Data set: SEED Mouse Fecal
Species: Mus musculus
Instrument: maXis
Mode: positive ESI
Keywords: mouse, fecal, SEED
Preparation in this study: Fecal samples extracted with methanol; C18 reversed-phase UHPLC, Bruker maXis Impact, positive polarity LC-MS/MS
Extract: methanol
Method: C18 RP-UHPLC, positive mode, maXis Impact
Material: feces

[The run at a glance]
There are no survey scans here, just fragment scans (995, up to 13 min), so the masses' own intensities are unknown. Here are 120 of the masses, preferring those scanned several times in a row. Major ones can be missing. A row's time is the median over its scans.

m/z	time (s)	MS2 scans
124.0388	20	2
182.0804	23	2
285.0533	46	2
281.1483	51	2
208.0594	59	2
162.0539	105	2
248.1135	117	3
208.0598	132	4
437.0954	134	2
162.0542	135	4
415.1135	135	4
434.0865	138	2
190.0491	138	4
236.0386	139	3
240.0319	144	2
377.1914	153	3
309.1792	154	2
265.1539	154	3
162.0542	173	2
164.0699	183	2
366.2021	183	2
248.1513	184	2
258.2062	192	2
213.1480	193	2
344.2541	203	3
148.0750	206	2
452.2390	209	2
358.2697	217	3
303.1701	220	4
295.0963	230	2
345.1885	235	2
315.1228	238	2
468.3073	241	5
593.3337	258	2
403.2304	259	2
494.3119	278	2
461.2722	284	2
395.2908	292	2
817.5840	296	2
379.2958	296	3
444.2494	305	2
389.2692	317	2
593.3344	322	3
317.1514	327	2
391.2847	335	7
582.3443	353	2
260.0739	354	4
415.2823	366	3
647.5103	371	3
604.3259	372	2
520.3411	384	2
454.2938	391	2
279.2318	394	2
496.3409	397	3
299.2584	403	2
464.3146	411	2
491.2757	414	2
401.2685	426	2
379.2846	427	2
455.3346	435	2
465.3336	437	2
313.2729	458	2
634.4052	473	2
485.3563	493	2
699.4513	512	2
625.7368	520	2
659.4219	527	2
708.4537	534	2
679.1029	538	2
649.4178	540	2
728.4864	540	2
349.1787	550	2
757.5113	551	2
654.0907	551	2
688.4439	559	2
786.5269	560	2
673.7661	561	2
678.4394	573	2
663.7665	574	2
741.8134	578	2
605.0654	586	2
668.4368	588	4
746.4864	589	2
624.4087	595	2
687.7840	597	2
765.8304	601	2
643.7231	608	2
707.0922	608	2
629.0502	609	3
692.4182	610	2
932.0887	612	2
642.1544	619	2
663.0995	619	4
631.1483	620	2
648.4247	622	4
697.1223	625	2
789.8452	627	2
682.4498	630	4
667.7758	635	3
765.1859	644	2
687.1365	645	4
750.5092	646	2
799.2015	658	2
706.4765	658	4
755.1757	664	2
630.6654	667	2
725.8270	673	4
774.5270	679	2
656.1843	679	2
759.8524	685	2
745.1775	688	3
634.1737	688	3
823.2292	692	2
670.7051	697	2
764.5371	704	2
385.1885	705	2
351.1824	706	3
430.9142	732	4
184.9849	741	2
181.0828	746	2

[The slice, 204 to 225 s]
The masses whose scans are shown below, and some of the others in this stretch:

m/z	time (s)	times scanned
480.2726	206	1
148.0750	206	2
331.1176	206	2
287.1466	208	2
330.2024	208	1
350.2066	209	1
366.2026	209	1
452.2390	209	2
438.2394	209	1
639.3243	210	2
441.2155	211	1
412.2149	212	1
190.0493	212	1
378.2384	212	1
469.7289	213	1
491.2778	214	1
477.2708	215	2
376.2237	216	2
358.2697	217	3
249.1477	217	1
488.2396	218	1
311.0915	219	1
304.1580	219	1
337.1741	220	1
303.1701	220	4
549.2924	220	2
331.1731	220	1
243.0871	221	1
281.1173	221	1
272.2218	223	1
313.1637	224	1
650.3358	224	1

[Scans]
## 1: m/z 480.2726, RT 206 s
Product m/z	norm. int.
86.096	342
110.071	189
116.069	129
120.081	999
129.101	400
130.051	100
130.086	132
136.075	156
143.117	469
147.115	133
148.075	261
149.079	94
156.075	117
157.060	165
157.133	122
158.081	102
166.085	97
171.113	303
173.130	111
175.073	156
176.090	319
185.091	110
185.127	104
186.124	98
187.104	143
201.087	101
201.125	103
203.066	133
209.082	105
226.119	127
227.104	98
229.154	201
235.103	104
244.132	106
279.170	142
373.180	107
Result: By mass alone: 158.081 C7H12NO3+, 120.081 C8H10N+, 86.096 C5H12N+. Commonly read as 120.081 (phenylalanine immonium), 86.096 (leucine or isoleucine immonium), though other structures fit. Formula: undetermined. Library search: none.

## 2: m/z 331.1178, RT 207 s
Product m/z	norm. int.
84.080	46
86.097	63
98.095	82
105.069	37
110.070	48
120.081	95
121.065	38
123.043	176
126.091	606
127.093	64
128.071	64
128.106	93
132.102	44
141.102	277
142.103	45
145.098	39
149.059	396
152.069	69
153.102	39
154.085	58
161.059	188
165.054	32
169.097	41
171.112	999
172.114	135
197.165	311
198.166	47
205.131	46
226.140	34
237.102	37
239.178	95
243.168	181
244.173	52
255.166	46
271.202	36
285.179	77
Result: Ion formula probably C18H19O6+. A better scan would help confirm this. Much of the strong signal is not assigned to this ion.

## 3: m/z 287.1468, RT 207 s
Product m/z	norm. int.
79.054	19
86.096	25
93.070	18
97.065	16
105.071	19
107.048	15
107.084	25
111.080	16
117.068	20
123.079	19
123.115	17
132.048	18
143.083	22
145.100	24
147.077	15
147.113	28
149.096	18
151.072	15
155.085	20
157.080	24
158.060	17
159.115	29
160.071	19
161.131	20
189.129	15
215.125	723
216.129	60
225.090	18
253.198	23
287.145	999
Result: Ion formula probably C12H24NaO6+. A better scan would help confirm this. (p = 0.88).
Annotated peaks: 287.145: precursor | 215.125: C9H20NaO4+ (loss of C3H4O2)

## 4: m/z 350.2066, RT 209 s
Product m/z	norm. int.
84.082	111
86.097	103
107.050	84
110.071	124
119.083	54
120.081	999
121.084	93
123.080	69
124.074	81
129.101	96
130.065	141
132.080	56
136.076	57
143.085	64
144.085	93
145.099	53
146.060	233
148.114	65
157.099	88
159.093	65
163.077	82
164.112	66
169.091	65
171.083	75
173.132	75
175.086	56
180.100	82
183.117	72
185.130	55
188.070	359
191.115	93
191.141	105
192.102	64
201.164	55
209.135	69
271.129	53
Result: C18H28N3O4+; most likely C18H27N3O4 as [M+H]+. No structure assigned. A better scan would help confirm this. (p = 0.74).
Annotated peaks: 201.164: C15H21+ | 192.102: C11H14NO2+ | 188.070: C11H10NO2+ | 183.117: C14H15+ | 180.100: C10H14NO2+ | 175.086: C10H11N2O+ | 173.132: C13H17+ | 146.060: C9H8NO+ | 143.085: C11H11+ | 136.076: C8H10NO+ | 132.080: C9H10N+ | 130.065: C9H8N+ | 129.101: C6H13N2O+ | 124.074: C7H10NO+ | 123.080: C8H11O+ | 120.081: C8H10N+ | 110.071: C5H8N3+ | 86.097: C5H12N+
Chance of each structure for C18H27N3O4 [M+H]+: Leu-Ala-Phe, CC(C)CC(N)C(=O)NC(C)C(=O)NC(Cc1ccccc1)C(=O)O (17%) | Ala-Leu-Phe, CC(C)CC(NC(=O)C(C)N)C(=O)NC(Cc1ccccc1)C(=O)O (14%) | Ile-Ala-Phe, CCC(C)C(N)C(=O)NC(C)C(=O)NC(Cc1ccccc1)C(=O)O (6%) | Ala-Ile-Phe, CCC(C)C(NC(=O)C(C)N)C(=O)NC(Cc1ccccc1)C(=O)O (4%) | Leu-Phe-Ala, CC(C)CC(N)C(=O)NC(Cc1ccccc1)C(=O)NC(C)C(=O)O (3%) | not listed (56%)

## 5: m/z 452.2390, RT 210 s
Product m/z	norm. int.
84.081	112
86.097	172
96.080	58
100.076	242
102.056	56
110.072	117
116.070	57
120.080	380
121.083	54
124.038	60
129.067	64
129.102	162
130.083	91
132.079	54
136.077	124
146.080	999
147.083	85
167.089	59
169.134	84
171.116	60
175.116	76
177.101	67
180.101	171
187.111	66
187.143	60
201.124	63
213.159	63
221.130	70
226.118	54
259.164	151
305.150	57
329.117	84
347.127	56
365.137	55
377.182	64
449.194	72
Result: Ion formula probably C22H34N3O7+. (p = 0.56).
Annotated peaks: 305.150: C16H21N2O4+ | 259.164: C12H23N2O4+ | 226.118: C10H16N3O3+ | 213.159: C11H21N2O2+ | 201.124: C9H17N2O3+ | 187.143: C9H19N2O2+ | 187.111: C13H15O+ | 180.101: C10H14NO2+ | 177.101: C10H13N2O+ | 171.116: C13H15+ | 169.134: C9H17N2O+ | 146.080: C6H12NO3+ | 129.102: C6H13N2O+ | 129.067: C5H9N2O2+ | 124.038: C6H6NO2+ | 120.080: C8H10N+ | 116.070: C5H10NO2+ | 110.072: C5H8N3+ | 100.076: C5H10NO+ | 96.080: C6H10N+ | 86.097: C5H12N+ | 84.081: C5H10N+

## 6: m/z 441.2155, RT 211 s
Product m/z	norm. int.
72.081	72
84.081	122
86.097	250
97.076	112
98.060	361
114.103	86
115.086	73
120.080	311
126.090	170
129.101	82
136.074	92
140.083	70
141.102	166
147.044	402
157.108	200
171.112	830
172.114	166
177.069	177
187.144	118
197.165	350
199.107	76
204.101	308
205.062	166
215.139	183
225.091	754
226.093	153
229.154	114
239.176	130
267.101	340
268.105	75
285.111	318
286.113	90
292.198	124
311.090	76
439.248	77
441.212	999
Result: By mass alone: 120.080 C8H10N+, 115.086 C5H11N2O+, 98.060 C5H8NO+, 97.076 C5H9N2+, 86.097 C5H12N+, 84.081 C5H10N+, 72.081 C4H10N+. Commonly read as 120.080 (phenylalanine immonium), 86.097 (leucine or isoleucine immonium), though other structures fit. Formula: undetermined. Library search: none.

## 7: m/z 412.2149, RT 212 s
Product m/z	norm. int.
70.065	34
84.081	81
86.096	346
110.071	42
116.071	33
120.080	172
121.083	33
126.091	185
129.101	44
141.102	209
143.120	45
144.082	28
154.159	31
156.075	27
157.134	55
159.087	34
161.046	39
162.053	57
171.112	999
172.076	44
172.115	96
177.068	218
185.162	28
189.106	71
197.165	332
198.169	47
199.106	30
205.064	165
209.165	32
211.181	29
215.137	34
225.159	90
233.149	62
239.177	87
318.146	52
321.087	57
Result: By mass alone: 157.134 C8H17N2O+, 120.080 C8H10N+, 86.096 C5H12N+, 84.081 C5H10N+. Commonly read as 120.080 (phenylalanine immonium), 86.096 (leucine or isoleucine immonium), though other structures fit. Formula: undetermined. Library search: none.

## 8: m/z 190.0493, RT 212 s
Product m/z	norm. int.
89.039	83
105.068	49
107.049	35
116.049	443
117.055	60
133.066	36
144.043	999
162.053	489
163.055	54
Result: [M+H]+ of C10H7NO3; a weak lead is Kynurenic acid, O=C(O)c1cc(=O)c2ccccc2[nH]1 or something close to it. (p = 0.51). Likely class: Quinolines and derivatives.
Annotated peaks: 162.053: C9H8NO2+ (loss of CO) | 144.043: C9H6NO+ (loss of CH2O2) | 116.049: C8H6N+ (loss of C2H2O3) | 89.039: C7H5+
Chance of each structure for C10H7NO3 [M+H]+: Kynurenic acid, O=C(O)c1cc(=O)c2ccccc2[nH]1 (38%) | 8-hydroxy-2-quinolinecarboxylic acid, O=C(O)c1ccc2cccc(O)c2n1 (5%) | not listed (57%)

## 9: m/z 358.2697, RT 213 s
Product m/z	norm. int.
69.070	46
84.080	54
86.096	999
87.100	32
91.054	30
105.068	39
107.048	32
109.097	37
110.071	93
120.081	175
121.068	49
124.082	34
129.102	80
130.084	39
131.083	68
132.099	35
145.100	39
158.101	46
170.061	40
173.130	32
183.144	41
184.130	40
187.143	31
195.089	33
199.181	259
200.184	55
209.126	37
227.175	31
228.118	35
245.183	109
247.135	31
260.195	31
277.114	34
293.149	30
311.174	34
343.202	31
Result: C18H36N3O4+; most likely C18H35N3O4 as [M+H]+. No structure assigned. (p = 0.93).
Annotated peaks: 199.181: C11H23N2O+ | 129.102: C6H13N2O+ | 120.081: C8H10N+ | 110.071: C5H8N3+ | 86.096: C5H12N+ | 84.080: C5H10N+ | 69.070: C5H9+
Chance of each structure for C18H35N3O4 [M+H]+: Leu-leu-leu, CC(C)CC(N)C(=O)NC(CC(C)C)C(=O)NC(CC(C)C)C(=O)O (13%) | Leu-Leu-Ile, CCC(C)C(NC(=O)C(CC(C)C)NC(=O)C(N)CC(C)C)C(=O)O (4%) | Ile-Ile-Ile, CCC(C)C(N)C(=O)NC(C(=O)NC(C(=O)O)C(C)CC)C(C)CC (3%) | not listed (80%)

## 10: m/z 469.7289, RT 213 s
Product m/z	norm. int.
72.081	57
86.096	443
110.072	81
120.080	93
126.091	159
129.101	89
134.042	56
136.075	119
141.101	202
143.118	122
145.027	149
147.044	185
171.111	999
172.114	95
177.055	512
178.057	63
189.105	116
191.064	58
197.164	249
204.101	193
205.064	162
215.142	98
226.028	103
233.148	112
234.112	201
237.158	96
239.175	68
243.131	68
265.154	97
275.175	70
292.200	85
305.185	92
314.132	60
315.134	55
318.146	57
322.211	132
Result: By mass alone: 143.118 C7H15N2O+, 86.096 C5H12N+, 72.081 C4H10N+. Commonly read as 86.096 (leucine or isoleucine immonium), though other structures fit. Formula: undetermined. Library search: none.

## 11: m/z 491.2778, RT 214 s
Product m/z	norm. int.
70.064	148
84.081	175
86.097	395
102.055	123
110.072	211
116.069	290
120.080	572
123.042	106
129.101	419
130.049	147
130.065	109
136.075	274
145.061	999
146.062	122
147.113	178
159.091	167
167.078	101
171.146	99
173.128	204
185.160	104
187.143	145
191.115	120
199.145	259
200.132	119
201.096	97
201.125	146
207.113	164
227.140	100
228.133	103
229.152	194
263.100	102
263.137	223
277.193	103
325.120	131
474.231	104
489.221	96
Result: By mass alone: 130.065 C9H8N+, 120.080 C8H10N+, 116.069 C5H10NO2+, 102.055 C4H8NO2+, 86.097 C5H12N+, 84.081 C5H10N+, 70.064 C4H8N+. Commonly read as 120.080 (phenylalanine immonium), 86.097 (leucine or isoleucine immonium), 84.081 (lysine or pipecolate immonium), though other structures fit. Formula: undetermined. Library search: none.

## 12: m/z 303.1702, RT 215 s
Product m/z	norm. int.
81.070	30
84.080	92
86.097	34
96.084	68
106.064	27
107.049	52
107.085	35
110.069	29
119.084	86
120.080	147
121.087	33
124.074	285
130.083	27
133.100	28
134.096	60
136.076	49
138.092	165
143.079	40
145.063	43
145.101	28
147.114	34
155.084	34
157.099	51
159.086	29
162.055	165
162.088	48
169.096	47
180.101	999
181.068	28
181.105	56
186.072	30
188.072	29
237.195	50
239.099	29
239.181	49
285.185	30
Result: C17H23N2O3+; most likely C17H22N2O3 as [M+H]+. No structure assigned. (p = 0.79).
Annotated peaks: 180.101: C10H14NO2+ | 169.096: C8H13N2O2+ | 162.055: C9H8NO2+ | 138.092: C8H12NO+ | 136.076: C8H10NO+ | 134.096: C9H12N+ | 120.080: C8H10N+ | 107.049: C7H7O+ | 84.080: C5H10N+

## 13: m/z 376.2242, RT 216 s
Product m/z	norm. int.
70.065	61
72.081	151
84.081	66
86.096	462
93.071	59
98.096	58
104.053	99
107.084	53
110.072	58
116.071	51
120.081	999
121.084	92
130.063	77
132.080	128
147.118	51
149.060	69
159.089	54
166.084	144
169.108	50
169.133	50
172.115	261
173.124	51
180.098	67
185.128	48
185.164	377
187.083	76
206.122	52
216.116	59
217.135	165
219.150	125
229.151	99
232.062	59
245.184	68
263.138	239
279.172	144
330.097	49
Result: Ion formula probably C20H30N3O4+. This spectrum alone may not be enough to confirm it. (p = 0.52).
Annotated peaks: 279.172: C18H21N3+• | 263.138: C14H19N2O3+ | 245.184: C12H25N2O3+ | 219.150: C13H19N2O+ | 185.164: C10H21N2O+ | 185.128: C9H17N2O2+ | 180.098: C5H14N3O4+ | 169.133: C9H17N2O+ | 149.060: C9H9O2+ | 132.080: C9H10N+ | 120.081: C8H10N+ | 116.071: C5H10NO2+ | 110.072: C5H8N3+ | 98.096: C6H12N+ | 86.096: C5H12N+ | 84.081: C5H10N+ | 72.081: C4H10N+ | 70.065: C4H8N+

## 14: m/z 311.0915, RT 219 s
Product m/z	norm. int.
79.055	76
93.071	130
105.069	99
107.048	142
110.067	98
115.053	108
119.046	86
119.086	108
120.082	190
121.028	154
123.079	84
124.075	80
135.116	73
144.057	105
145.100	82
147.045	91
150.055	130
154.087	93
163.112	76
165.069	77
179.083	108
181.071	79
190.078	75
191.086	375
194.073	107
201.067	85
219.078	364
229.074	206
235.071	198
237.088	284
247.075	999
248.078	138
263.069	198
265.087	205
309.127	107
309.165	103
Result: Mass differences fit CH2O2 to 265.087, CH2O2 + H2O to 247.075. By mass alone: 154.087 C8H12NO2+, 119.086 C9H11+, 115.053 C9H7+, 105.069 C8H9+, 93.071 C7H9+, 79.055 C6H7+. Formula: undetermined. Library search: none.

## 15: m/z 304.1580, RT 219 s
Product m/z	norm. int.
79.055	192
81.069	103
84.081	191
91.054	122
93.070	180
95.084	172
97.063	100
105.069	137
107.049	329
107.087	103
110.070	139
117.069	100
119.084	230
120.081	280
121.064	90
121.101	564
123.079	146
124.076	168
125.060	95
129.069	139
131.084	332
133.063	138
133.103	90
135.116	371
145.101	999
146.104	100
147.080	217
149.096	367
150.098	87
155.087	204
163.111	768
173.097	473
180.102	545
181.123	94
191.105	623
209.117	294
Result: Candidate ion formulas, none certain: C14H26NO4S+ 0.78. Top candidate: [M+H]+ of C14H25NO4S. Assuming C14H26NO4S+: assigned ions: 209.117 C12H17O3+, 191.105 C12H15O2+, 180.102 C10H14NO2+, 173.097 C12H13O+, 163.111 C11H15O+, 149.096 C10H13O+, 147.080 C10H11O+, 145.101 C11H13+, 135.116 C10H15+, 133.103 C7H17S+, 133.063 C9H9O+, 129.069 C10H9+, 125.060 C7H9O2+, 124.076 C7H10NO+, 123.079 C8H11O+, 121.101 C9H13+, 121.064 C8H9O+, 120.081 C8H10N+, 119.084 C9H11+, 117.069 C9H9+, 107.049 C7H7O+, 105.069 C8H9+, 95.084 C7H11+, 93.070 C7H9+, 91.054 C7H7+, 84.081 C5H10N+, 81.069 C6H9+, 79.055 C6H7+. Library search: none.

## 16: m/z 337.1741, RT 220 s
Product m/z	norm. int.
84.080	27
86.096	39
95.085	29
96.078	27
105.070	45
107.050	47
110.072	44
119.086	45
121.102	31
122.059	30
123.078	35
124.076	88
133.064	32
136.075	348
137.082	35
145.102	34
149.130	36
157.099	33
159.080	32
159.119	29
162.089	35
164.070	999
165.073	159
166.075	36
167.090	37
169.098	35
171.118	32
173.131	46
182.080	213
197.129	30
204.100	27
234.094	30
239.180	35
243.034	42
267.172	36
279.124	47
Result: Ion formula probably C17H25N2O5+. (p = 0.54).
Annotated peaks: 279.124: C15H19O5+ (loss of C2H6N2) | 182.080: C9H12NO3+ | 173.131: C13H17+ | 164.070: C9H10NO2+ | 136.075: C8H10NO+ | 124.076: C7H10NO+ | 119.086: C9H11+ | 105.070: C8H9+

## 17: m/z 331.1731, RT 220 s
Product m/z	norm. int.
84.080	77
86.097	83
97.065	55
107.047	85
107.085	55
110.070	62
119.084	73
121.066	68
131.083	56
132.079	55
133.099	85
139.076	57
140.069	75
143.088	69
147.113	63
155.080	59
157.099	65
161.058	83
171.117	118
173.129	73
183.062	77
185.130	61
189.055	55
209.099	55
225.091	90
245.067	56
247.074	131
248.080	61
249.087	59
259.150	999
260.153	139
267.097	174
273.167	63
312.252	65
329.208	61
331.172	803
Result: By mass alone: 171.117 C13H15+, 107.085 C8H11+, 97.065 C6H9O+, 86.097 C5H12N+, 84.080 C5H10N+. Formula: undetermined. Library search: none.

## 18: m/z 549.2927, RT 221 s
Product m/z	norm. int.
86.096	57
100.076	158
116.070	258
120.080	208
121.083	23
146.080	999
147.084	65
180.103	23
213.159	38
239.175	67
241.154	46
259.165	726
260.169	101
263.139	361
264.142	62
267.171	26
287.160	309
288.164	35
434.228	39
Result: Ion formula probably C27H41N4O8+. (p = 0.63).
Annotated peaks: 287.160: C13H23N2O5+ | 263.139: C14H19N2O3+ | 259.165: C12H23N2O4+ | 241.154: C12H21N2O3+ | 239.175: C13H23N2O2+ | 146.080: C6H12NO3+ | 120.080: C8H10N+ | 116.070: C5H10NO2+ | 100.076: C5H10NO+ | 86.096: C5H12N+

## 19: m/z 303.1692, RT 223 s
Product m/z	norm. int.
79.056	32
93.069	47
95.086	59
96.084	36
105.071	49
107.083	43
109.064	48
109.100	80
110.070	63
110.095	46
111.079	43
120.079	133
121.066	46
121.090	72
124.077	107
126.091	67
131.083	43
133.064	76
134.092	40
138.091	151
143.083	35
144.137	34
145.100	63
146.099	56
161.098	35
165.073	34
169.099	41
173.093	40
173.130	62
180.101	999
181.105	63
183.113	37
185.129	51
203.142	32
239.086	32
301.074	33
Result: C17H23N2O3+; most likely C17H22N2O3 as [M+H]+. No structure assigned. A better scan would help confirm this. (p = 0.77).
Annotated peaks: 185.129: C9H17N2O2+ | 180.101: C10H14NO2+ | 138.091: C8H12NO+ | 133.064: C9H9O+ | 126.091: C7H12NO+ | 111.079: C7H11O+ | 109.100: C8H13+ | 109.064: C7H9O+ | 105.071: C8H9+ | 95.086: C7H11+ | 93.069: C7H9+

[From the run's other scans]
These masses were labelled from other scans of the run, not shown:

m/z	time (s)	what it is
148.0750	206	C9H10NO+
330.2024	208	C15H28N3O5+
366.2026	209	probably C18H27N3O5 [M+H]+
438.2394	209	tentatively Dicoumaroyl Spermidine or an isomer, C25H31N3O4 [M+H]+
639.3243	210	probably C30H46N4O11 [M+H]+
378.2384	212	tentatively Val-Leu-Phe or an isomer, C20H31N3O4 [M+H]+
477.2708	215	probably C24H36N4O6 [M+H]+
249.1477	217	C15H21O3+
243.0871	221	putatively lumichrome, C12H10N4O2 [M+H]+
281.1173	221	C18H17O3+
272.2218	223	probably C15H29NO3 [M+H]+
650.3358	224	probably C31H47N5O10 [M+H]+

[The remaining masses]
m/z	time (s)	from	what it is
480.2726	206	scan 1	unknown
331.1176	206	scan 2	tentatively C18H19O6+ (the spectrum may be mixed)
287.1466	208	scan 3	tentatively C12H24NaO6+
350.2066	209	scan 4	probably C18H27N3O4 [M+H]+
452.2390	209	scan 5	tentatively C22H34N3O7+
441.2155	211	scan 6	unknown
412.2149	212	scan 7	unknown
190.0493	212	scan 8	tentatively Kynurenic acid or an isomer, C10H7NO3 [M+H]+
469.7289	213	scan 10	unknown
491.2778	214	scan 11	unknown
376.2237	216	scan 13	tentatively C20H30N3O4+
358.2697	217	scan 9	probably C18H35N3O4 [M+H]+
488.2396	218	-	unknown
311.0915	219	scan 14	unknown
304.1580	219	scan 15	unknown
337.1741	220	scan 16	tentatively C17H25N2O5+
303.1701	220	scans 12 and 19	probably C17H22N2O3 [M+H]+
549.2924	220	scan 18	tentatively C27H41N4O8+
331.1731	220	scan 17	unknown
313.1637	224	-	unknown